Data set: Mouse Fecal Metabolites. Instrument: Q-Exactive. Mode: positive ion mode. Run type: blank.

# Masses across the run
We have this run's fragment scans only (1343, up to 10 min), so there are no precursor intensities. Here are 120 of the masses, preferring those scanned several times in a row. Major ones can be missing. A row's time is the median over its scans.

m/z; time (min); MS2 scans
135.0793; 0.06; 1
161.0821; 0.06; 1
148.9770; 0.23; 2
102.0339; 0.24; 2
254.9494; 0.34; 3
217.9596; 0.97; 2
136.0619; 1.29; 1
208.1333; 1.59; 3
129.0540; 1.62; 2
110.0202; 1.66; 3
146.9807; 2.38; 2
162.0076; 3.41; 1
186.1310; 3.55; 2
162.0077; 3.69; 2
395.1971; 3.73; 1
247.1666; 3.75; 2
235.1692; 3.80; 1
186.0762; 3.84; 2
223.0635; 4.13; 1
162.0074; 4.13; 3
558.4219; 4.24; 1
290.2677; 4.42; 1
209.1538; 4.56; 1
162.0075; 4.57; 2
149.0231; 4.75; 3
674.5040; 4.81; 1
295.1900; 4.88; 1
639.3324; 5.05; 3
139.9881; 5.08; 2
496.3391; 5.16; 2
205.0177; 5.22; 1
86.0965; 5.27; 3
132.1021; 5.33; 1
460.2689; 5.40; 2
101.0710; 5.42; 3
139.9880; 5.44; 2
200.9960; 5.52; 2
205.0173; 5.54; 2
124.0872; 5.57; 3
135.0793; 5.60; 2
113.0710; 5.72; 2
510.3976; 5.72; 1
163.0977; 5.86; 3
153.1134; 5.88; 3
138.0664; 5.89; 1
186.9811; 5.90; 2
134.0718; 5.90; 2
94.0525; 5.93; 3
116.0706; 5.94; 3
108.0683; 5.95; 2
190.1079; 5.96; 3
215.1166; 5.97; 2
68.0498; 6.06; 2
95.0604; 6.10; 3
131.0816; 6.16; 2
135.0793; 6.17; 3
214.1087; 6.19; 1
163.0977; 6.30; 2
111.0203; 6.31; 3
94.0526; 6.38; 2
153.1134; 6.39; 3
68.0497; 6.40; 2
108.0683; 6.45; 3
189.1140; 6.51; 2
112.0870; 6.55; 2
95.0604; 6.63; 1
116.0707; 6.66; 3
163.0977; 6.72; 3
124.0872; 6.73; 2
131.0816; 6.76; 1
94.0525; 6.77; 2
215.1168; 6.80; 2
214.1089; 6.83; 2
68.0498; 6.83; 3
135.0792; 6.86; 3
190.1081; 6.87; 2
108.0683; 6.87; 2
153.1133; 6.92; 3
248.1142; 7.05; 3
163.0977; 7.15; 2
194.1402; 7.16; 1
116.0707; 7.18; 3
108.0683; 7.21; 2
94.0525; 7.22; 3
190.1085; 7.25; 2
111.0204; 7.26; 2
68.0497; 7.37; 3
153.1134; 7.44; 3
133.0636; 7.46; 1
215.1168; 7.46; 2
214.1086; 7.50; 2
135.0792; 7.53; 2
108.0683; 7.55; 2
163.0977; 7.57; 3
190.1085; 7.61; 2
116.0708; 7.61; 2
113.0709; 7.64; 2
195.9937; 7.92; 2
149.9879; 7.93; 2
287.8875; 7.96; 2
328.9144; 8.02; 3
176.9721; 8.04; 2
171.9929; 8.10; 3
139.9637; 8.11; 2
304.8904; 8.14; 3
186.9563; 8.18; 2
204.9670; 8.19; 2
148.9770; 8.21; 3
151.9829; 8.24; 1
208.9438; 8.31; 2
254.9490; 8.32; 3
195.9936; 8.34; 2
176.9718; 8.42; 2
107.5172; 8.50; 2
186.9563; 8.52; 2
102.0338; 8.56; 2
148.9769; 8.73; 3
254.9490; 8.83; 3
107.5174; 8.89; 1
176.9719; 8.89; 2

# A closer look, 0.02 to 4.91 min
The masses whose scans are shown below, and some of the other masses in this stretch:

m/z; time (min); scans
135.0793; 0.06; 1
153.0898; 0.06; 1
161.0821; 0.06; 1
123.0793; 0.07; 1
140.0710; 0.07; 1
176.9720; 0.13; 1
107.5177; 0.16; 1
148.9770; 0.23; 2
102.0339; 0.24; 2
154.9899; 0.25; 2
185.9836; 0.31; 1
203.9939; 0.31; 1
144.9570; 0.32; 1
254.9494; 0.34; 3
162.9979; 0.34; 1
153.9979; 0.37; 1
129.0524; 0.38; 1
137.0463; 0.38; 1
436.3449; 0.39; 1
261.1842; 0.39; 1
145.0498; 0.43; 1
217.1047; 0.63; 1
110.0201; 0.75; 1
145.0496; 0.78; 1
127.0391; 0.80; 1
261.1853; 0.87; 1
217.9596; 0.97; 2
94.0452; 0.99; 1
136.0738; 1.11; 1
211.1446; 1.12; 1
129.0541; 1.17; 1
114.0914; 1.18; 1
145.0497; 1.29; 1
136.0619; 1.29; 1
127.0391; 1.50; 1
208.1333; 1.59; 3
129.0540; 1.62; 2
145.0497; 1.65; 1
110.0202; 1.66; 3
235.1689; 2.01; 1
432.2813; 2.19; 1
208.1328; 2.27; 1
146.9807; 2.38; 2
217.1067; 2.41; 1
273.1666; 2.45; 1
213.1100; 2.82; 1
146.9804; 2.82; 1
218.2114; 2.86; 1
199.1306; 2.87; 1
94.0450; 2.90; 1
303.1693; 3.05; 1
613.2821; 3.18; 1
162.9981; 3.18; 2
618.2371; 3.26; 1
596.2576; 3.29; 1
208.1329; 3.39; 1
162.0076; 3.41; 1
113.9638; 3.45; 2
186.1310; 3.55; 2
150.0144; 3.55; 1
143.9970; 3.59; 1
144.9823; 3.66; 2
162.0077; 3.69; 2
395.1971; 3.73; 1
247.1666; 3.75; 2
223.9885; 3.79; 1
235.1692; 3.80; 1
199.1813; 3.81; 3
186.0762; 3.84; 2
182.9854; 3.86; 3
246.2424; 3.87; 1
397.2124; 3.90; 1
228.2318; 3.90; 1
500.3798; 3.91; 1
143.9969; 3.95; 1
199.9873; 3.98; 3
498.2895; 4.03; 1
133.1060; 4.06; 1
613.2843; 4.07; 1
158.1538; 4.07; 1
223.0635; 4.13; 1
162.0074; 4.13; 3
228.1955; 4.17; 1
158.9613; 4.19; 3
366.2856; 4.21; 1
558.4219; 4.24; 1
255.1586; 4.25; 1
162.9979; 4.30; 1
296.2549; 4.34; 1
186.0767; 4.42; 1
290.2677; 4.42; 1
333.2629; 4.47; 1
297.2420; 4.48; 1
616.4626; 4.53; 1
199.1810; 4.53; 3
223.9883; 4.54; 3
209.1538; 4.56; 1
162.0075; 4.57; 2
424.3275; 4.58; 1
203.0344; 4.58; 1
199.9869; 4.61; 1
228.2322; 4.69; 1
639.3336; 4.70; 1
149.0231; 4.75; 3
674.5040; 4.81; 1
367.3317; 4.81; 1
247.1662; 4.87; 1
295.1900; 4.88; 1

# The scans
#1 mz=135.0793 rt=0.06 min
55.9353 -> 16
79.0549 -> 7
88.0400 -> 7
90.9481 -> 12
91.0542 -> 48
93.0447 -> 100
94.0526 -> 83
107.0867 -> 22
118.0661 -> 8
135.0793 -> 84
Ion formula probably C9H11O+.

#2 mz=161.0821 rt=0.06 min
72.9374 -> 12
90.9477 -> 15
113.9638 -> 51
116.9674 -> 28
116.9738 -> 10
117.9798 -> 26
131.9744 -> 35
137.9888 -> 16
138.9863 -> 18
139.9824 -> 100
Reads as inorganic or metal-containing ion. Estimated probability 0.80.

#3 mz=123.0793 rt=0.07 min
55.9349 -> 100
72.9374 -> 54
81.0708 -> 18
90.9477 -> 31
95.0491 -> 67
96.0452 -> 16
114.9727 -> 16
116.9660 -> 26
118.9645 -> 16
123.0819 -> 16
Ion formula probably C8H11O+. This scan alone may not settle the call. Much of the strong signal is not assigned to this ion.

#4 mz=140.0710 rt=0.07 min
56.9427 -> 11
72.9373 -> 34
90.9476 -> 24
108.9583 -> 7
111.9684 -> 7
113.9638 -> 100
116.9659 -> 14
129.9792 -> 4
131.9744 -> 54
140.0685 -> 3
Reads as inorganic or metal-containing ion. Estimated probability 0.80.

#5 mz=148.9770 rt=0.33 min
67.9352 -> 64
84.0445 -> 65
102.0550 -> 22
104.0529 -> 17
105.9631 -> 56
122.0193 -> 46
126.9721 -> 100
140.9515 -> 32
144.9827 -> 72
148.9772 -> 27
Reads as inorganic or metal-containing ion. This scan alone may not settle the call. Estimated probability 0.78.

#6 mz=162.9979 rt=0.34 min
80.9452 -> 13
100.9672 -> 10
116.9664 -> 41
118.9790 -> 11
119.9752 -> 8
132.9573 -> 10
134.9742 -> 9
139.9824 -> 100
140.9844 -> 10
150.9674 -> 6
Reads as inorganic or metal-containing ion. Estimated probability 0.80.

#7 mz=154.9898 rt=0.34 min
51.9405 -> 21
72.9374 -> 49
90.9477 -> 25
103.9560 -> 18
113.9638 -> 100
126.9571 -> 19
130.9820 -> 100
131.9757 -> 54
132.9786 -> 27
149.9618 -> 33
Reads as inorganic or metal-containing ion. Estimated probability 0.80.

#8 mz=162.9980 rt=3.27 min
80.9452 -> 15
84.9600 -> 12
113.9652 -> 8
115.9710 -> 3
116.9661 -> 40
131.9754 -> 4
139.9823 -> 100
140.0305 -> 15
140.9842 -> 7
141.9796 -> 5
Reads as inorganic or metal-containing ion. Estimated probability 0.80.

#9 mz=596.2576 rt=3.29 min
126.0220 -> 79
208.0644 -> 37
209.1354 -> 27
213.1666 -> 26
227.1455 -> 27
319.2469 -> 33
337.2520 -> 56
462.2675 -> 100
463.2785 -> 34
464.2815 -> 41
[M+H]+ of C26H45NO10S2; a weak lead is 3-Sulfocholyltaurine, CC(CCC(=O)NCCS(=O)(=O)O)C1CCC2C3C(O)CC4CC(OS(=O)(=O)O)CCC4(C)C3CC(O)C12C or something close to it. Estimated probability 0.52. Class: Steroids and steroid derivatives.
Possible structures for C26H45NO10S2 [M+H]+ (probability):
- 0.17 3-Sulfocholyltaurine, CC(CCC(=O)NCCS(=O)(=O)O)C1CCC2C3C(O)CC4CC(OS(=O)(=O)O)CCC4(C)C3CC(O)C12C
- 0.09 CC(CCC(=O)NCCS(=O)(=O)O)C1CCC2C3C(OS(=O)(=O)O)CC4CC(O)CCC4(C)C3CC(O)C12C
- 0.05 CC(CCC(=O)NCCS(=O)(=O)O)C1CCC2C3C(OS(=O)(=O)O)C(O)C4CC(O)CCC4(C)C3CCC12C
- 0.69 other
Assigned peaks:
- m/z 337.2520 C24H33O+
- m/z 213.1666 C13H25S+
- m/z 209.1354 C13H21S+
- m/z 208.0644 C7H14NO4S+
- m/z 126.0220 C2H8NO3S+

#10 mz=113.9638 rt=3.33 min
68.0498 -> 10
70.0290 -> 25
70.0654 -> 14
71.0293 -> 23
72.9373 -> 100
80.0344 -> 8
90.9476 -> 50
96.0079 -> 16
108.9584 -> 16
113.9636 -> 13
Reads as iron adduct ion (FeC2H4NO+). Estimated probability 0.97.

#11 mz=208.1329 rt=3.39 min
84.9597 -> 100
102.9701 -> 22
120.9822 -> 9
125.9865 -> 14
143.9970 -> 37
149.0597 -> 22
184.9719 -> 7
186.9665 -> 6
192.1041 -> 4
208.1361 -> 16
Ion formula probably C12H18NO2+. Much of the strong signal is not assigned to this ion.

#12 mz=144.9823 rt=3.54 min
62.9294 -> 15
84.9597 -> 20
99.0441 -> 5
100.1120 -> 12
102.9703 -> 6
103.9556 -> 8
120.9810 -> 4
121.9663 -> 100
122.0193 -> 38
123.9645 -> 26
Reads as inorganic or metal-containing ion. Estimated probability 0.80.

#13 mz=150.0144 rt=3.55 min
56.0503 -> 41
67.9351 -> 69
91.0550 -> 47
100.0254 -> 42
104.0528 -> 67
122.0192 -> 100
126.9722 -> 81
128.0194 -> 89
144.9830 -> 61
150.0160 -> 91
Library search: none. Formula: undetermined. Neutral losses: CO to 122.0192.

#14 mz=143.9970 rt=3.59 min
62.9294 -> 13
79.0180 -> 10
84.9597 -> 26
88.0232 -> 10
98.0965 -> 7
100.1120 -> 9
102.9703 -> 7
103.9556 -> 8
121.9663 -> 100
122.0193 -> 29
Reads as inorganic or metal-containing ion. This scan alone may not settle the call. Estimated probability 0.78.

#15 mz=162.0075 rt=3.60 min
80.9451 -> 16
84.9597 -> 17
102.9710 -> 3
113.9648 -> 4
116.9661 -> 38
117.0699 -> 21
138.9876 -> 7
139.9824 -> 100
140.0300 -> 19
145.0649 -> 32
Reads as inorganic or metal-containing ion. Estimated probability 0.80.

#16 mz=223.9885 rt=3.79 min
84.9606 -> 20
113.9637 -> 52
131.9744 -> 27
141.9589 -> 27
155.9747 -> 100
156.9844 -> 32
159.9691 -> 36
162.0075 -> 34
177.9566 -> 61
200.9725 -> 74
Reads as inorganic or metal-containing ion. Estimated probability 0.80.

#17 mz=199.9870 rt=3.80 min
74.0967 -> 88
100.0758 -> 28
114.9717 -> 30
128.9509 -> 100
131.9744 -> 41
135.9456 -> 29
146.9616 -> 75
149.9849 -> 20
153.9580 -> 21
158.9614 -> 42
Reads as inorganic or metal-containing ion. Estimated probability 0.80.

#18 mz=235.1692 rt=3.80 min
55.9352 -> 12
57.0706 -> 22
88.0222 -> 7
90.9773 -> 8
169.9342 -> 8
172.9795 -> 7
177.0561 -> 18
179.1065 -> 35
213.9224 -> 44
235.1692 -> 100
Ion formula probably C15H23O2+.

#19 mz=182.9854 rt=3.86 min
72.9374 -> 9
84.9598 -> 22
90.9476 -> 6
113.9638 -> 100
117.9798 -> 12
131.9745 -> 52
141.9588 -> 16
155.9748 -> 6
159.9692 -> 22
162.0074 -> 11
Reads as inorganic or metal-containing ion. Estimated probability 0.80.

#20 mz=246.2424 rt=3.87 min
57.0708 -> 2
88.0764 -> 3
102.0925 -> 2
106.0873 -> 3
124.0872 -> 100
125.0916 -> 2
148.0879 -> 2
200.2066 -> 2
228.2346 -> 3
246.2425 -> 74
Composition C14H32NO2+; not identified further.

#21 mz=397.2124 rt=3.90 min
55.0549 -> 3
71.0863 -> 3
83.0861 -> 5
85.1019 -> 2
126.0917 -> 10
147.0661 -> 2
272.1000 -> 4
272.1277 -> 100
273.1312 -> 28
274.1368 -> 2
Ion formula probably C23H29N2O4+. Estimated probability 0.67.
Assigned peaks:
- m/z 272.1277 C16H18NO3+
- m/z 126.0917 C7H12NO+
- m/z 83.0861 C6H11+

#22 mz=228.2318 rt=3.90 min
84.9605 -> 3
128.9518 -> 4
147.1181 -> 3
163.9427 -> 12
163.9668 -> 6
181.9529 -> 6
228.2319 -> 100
Ion formula probably C14H30NO+. This scan alone may not settle the call.

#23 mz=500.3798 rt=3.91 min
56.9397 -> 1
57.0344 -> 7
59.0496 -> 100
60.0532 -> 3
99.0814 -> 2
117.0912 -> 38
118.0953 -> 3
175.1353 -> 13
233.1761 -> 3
[M+NH4]+ of C24H50O9, probably PPG (8), CC(O)COC(C)COC(C)COC(C)COC(C)COC(C)COC(C)COC(C)CO. Estimated probability 0.72. Class: Organooxygen compounds.
Possible structures for C24H50O9 [M+NH4]+ (probability):
- 0.72 PPG (8), CC(O)COC(C)COC(C)COC(C)COC(C)COC(C)COC(C)COC(C)CO
- 0.06 CC(O)COC(C)COC(C)COC(C)COCC(C)OCC(C)OCC(C)OCC(C)O
- 0.22 other
Assigned peaks:
- m/z 117.0912 C6H13O2+
- m/z 59.0496 C3H7O+
- m/z 57.0344 C3H5O+

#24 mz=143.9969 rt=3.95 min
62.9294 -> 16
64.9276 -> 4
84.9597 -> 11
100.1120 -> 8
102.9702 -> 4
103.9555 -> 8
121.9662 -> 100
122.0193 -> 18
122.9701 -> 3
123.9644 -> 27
Reads as inorganic or metal-containing ion. Estimated probability 0.80.

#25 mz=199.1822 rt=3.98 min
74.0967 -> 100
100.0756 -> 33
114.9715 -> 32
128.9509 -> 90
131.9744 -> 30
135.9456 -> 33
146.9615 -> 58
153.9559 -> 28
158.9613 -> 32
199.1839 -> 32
Ion formula probably C11H23N2O+. This scan alone may not settle the call. Much of the strong signal is not assigned to this ion.

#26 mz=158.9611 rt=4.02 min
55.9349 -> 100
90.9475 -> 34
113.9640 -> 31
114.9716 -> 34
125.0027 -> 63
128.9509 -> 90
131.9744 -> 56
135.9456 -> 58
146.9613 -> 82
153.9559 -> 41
Reads as inorganic or metal-containing ion. Estimated probability 0.80.

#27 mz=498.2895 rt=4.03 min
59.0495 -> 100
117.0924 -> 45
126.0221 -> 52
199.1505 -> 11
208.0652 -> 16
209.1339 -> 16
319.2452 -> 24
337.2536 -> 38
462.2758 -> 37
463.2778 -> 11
C26H44NO6S+; most likely C26H43NO6S as [M+H]+. No structure assigned. Estimated probability 0.72. Class: Steroids and steroid derivatives.
Assigned peaks:
- m/z 208.0652 C7H14NO4S+
- m/z 199.1505 C12H23S+
- m/z 126.0221 C2H8NO3S+
- m/z 117.0924 C6H13O2+
- m/z 59.0495 C3H7O+

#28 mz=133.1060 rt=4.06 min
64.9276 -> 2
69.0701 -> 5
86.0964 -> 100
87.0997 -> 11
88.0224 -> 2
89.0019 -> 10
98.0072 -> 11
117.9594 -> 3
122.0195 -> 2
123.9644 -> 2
Ion formula probably C6H14NO2+. What was isolated is the M+1 isotope of that ion. Estimated probability 0.59.

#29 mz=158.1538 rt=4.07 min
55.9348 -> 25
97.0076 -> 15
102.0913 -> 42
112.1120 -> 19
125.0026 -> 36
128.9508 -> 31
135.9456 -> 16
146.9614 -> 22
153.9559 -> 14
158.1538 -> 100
C9H20NO+; most likely C9H19NO as [M+H]+. No structure assigned. Much of the strong signal is not assigned to this ion.

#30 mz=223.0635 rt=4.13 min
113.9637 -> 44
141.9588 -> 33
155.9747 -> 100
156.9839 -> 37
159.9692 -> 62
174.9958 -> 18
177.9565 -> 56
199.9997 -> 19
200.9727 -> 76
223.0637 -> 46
Reads as inorganic or metal-containing ion. Estimated probability 0.80.

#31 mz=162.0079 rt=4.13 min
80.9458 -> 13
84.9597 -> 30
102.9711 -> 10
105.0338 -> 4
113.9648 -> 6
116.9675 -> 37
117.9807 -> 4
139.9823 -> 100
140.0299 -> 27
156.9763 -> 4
Reads as inorganic or metal-containing ion. Estimated probability 0.80.

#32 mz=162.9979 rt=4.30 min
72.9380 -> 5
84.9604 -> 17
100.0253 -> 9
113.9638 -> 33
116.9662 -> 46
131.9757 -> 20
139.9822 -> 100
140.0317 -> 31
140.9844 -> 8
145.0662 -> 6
Reads as inorganic or metal-containing ion. Estimated probability 0.80.

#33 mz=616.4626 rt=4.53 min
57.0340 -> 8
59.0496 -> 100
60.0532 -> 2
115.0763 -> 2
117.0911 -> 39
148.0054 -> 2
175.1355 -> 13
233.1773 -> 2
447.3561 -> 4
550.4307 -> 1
[M+NH4]+ of C30H62O11, probably PPG (10), CC(O)COC(C)COC(C)COC(C)COC(C)COC(C)COC(C)COC(C)COC(C)COC(C)CO. Estimated probability 0.81. Class: Organooxygen compounds.
Possible structures for C30H62O11 [M+NH4]+ (probability):
- 0.81 PPG (10), CC(O)COC(C)COC(C)COC(C)COC(C)COC(C)COC(C)COC(C)COC(C)COC(C)CO
- 0.06 CC(O)COC(C)COC(C)COC(C)COC(C)COCC(C)OCC(C)OCC(C)OCC(C)OCC(C)O
- 0.13 other
Assigned peaks:
- m/z 117.0911 C6H13O2+
- m/z 59.0496 C3H7O+
- m/z 57.0340 C3H5O+

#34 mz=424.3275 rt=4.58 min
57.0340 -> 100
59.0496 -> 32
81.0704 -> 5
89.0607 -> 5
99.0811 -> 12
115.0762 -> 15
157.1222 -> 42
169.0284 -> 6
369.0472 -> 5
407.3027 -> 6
[M+NH4]+ of C21H42O7; best candidate, uncertain: C=CCOCC(C)OCC(C)OCC(C)OCC(C)OCC(C)OCC(C)O. Estimated probability 0.59. Class: Organooxygen compounds.
Possible structures for C21H42O7 [M+NH4]+ (probability):
- 0.59 C=CCOCC(C)OCC(C)OCC(C)OCC(C)OCC(C)OCC(C)O
- 0.03 C=CCOC(C)COC(C)COC(C)COC(C)COC(C)COC(C)CO (in silico)
- 0.38 other
Assigned peaks:
- m/z 407.3027 C21H43O7+ loss of NH3
- m/z 157.1222 C9H17O2+
- m/z 115.0762 C6H11O2+
- m/z 99.0811 C6H11O+
- m/z 89.0607 C4H9O2+
- m/z 81.0704 C6H9+
- m/z 59.0496 C3H7O+
- m/z 57.0340 C3H5O+

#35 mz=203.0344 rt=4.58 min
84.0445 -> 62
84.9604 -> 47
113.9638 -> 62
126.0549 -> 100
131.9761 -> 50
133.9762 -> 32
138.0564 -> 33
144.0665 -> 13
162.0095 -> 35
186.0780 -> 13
Reads as calcium adduct ion (CaC6H10N3ONa+). Estimated probability 0.55.

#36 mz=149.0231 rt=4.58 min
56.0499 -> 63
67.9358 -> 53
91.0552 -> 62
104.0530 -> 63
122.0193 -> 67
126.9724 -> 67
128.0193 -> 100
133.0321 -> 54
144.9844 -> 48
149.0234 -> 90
Ion formula probably C8H5O3+. This scan alone may not settle the call. Much of the strong signal is not assigned to this ion.

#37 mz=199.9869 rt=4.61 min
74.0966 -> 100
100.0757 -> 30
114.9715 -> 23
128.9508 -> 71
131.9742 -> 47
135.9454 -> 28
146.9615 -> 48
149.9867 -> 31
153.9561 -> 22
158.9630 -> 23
Reads as inorganic or metal-containing ion. Estimated probability 0.80.

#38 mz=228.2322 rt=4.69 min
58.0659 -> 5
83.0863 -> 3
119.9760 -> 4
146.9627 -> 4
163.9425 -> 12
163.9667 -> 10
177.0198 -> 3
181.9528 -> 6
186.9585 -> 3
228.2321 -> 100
Ion formula probably C14H30NO+. This scan alone may not settle the call.

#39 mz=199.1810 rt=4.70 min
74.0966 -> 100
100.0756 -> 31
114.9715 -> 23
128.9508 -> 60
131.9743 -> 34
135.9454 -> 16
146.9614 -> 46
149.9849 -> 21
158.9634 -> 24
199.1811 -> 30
C11H23N2O+; most likely C11H22N2O as [M+H]+. No structure assigned. Much of the strong signal is not assigned to this ion.

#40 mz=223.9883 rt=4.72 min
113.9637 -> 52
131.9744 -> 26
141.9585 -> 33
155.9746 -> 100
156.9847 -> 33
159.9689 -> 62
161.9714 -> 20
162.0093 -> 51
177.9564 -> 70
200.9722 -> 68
Reads as inorganic or metal-containing ion. Estimated probability 0.80.

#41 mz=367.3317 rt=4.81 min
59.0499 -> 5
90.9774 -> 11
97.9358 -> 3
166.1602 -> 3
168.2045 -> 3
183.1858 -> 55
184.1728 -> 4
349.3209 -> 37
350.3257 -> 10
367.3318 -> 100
[M+H]+ of C22H42N2O2; best candidate, uncertain: 1,13-diazacyclotetracosane-2,14-dione, O=C1CCCCCCCCCCNC(=O)CCCCCCCCCCN1. Estimated probability 0.55.
Possible structures for C22H42N2O2 [M+H]+ (probability):
- 0.55 1,13-diazacyclotetracosane-2,14-dione, O=C1CCCCCCCCCCNC(=O)CCCCCCCCCCN1
- 0.45 other
Assigned peaks:
- m/z 367.3318 C22H43N2O2+ precursor
- m/z 349.3209 C22H41N2O+ loss of H2O
- m/z 183.1858 C11H23N2+
- m/z 166.1602 C11H20N+
- m/z 59.0499 C3H7O+

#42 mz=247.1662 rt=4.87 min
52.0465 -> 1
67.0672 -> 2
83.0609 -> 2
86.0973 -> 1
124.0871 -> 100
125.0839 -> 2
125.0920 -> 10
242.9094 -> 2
Ion formula probably C12H19N6+. This scan alone may not settle the call. Estimated probability 0.81.
Assigned peaks:
- m/z 124.0871 C6H10N3+

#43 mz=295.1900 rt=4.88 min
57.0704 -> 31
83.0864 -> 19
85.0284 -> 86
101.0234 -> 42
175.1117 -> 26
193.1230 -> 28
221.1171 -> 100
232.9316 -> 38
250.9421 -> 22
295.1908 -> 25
C17H27O4+; most likely C17H26O4 as [M+H]+. No structure assigned. Estimated probability 0.86.
Assigned peaks:
- m/z 295.1908 C17H27O4+ precursor
- m/z 221.1171 C13H17O3+ loss of C4H10O
- m/z 193.1230 C12H17O2+
- m/z 175.1117 C12H15O+
- m/z 101.0234 C4H5O3+
- m/z 85.0284 C4H5O2+
- m/z 83.0864 C6H11+
- m/z 57.0704 C4H9+

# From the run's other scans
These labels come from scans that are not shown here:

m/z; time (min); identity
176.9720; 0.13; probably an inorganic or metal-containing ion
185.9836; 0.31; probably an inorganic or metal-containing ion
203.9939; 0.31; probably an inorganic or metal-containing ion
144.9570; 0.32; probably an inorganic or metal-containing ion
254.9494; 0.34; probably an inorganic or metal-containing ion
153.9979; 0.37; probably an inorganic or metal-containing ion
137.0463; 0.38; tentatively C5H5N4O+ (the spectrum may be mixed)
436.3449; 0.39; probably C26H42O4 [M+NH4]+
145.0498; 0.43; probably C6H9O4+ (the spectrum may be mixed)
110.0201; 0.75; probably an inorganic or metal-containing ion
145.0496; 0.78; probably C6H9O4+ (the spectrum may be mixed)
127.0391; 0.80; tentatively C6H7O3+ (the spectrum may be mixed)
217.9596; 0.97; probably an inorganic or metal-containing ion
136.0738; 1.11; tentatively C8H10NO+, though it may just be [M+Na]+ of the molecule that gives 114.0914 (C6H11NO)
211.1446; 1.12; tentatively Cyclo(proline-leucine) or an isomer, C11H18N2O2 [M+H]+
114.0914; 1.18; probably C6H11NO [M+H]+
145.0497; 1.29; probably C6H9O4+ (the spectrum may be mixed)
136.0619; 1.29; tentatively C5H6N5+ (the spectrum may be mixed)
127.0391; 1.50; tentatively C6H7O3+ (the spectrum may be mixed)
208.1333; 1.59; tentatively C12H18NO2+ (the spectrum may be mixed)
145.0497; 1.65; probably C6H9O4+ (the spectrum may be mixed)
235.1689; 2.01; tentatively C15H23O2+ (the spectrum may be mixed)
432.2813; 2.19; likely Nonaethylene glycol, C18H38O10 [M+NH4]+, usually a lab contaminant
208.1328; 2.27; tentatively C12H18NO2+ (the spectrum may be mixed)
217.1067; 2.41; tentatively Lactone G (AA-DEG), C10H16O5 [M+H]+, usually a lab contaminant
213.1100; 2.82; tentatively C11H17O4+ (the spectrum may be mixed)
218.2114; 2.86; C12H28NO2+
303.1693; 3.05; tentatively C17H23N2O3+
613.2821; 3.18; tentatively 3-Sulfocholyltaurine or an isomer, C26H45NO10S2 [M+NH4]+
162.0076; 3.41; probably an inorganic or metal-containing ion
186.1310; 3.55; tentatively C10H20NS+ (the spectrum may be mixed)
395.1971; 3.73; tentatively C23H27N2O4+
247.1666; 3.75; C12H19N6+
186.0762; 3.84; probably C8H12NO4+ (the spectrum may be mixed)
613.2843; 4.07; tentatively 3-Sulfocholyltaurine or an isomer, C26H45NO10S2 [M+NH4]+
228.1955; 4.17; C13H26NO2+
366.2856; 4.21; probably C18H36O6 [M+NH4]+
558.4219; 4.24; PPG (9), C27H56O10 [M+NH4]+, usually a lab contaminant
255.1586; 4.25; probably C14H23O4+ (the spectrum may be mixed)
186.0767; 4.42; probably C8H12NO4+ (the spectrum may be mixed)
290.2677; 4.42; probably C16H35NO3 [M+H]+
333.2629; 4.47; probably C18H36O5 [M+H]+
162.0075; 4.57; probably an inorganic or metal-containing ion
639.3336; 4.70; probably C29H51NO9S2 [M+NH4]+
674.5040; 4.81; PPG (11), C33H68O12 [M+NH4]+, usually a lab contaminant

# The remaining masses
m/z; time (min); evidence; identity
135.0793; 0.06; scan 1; tentatively C9H11O+
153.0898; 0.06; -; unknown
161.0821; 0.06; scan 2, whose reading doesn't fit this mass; unknown
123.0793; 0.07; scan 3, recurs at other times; tentatively C8H11O+ (the spectrum may be mixed) (perhaps background, or a peak's tail)
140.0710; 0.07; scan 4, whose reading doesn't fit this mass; unknown
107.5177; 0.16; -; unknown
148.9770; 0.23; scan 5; probably an inorganic or metal-containing ion
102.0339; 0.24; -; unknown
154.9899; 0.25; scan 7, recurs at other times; probably an inorganic or metal-containing ion (perhaps background, or a peak's tail)
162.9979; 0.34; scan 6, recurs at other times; probably an inorganic or metal-containing ion (perhaps background, or a peak's tail)
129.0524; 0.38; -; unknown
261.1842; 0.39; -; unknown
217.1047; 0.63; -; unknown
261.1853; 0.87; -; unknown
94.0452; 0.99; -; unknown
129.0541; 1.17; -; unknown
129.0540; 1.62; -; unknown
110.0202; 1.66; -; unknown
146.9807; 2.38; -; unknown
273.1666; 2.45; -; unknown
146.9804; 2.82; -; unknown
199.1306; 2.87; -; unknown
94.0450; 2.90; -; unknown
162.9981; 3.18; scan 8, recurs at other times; probably an inorganic or metal-containing ion (perhaps background, or a peak's tail)
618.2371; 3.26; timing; probably [M+Na]+ of the molecule that gives 596.2576 (tentatively 3-Sulfocholyltaurine or an isomer)
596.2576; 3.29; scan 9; tentatively 3-Sulfocholyltaurine or an isomer, C26H45NO10S2 [M+H]+
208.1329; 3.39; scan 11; tentatively C12H18NO2+ (the spectrum may be mixed)
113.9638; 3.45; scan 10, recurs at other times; probably an iron adduct ion (perhaps background, or a peak's tail)
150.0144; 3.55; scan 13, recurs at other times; unknown (perhaps background, or a peak's tail)
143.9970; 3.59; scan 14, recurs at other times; probably an inorganic or metal-containing ion (perhaps background, or a peak's tail)
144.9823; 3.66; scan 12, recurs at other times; probably an inorganic or metal-containing ion (perhaps background, or a peak's tail)
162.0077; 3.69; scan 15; probably an inorganic or metal-containing ion
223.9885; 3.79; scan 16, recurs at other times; probably an inorganic or metal-containing ion (perhaps background, or a peak's tail)
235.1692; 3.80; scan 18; tentatively C15H23O2+
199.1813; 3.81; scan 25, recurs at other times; tentatively C11H23N2O+ (the spectrum may be mixed) (perhaps background, or a peak's tail)
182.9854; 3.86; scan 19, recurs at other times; probably an inorganic or metal-containing ion (perhaps background, or a peak's tail)
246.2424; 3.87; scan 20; probably C14H32NO2+
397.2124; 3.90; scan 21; tentatively C23H29N2O4+
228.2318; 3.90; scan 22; tentatively C14H30NO+
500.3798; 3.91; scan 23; likely PPG (8), C24H50O9 [M+NH4]+, usually a lab contaminant
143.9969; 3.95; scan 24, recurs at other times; probably an inorganic or metal-containing ion (perhaps background, or a peak's tail)
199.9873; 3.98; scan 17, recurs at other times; probably an inorganic or metal-containing ion (perhaps background, or a peak's tail)
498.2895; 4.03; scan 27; probably C26H43NO6S [M+H]+
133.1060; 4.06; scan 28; perhaps an isotope peak of C6H14NO2+
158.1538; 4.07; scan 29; probably C9H19NO [M+H]+ (the spectrum may be mixed)
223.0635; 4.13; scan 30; probably an inorganic or metal-containing ion
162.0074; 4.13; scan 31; probably an inorganic or metal-containing ion
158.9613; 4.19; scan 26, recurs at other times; probably an inorganic or metal-containing ion (perhaps background, or a peak's tail)
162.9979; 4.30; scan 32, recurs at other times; probably an inorganic or metal-containing ion (perhaps background, or a peak's tail)
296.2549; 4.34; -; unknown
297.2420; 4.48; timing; probably [M+H-2H2O]+ of the molecule that gives 333.2629 (C18H36O5)
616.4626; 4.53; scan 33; likely PPG (10), C30H62O11 [M+NH4]+, usually a lab contaminant
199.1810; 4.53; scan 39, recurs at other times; probably C11H22N2O [M+H]+ (the spectrum may be mixed) (perhaps background, or a peak's tail)
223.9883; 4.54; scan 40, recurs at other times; probably an inorganic or metal-containing ion (perhaps background, or a peak's tail)
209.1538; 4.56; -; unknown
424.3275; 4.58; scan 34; tentatively C=CCOCC(C)OCC(C)OCC(C)OCC(C)OCC(C)OCC(C)O, C21H42O7 [M+NH4]+, usually a lab contaminant
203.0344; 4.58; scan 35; probably a calcium adduct ion
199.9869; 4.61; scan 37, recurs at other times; probably an inorganic or metal-containing ion (perhaps background, or a peak's tail)
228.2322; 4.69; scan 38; tentatively C14H30NO+
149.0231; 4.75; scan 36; tentatively C8H5O3+ (the spectrum may be mixed)
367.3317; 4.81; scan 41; tentatively 1,13-diazacyclotetracosane-2,14-dione, C22H42N2O2 [M+H]+, usually a lab contaminant
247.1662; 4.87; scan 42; tentatively C12H19N6+
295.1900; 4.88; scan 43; probably C17H26O4 [M+H]+

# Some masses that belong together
- At 3.29 min, 2 masses probably come from one molecule, tentatively 3-Sulfocholyltaurine or an isomer (C26H45NO10S2): 596.2576 [M+H]+ and 618.2371 [M+Na]+.
- At 4.47 min, 2 masses probably come from one molecule, C18H36O5: 333.2629 [M+H]+ and 297.2420 [M+H-2H2O]+.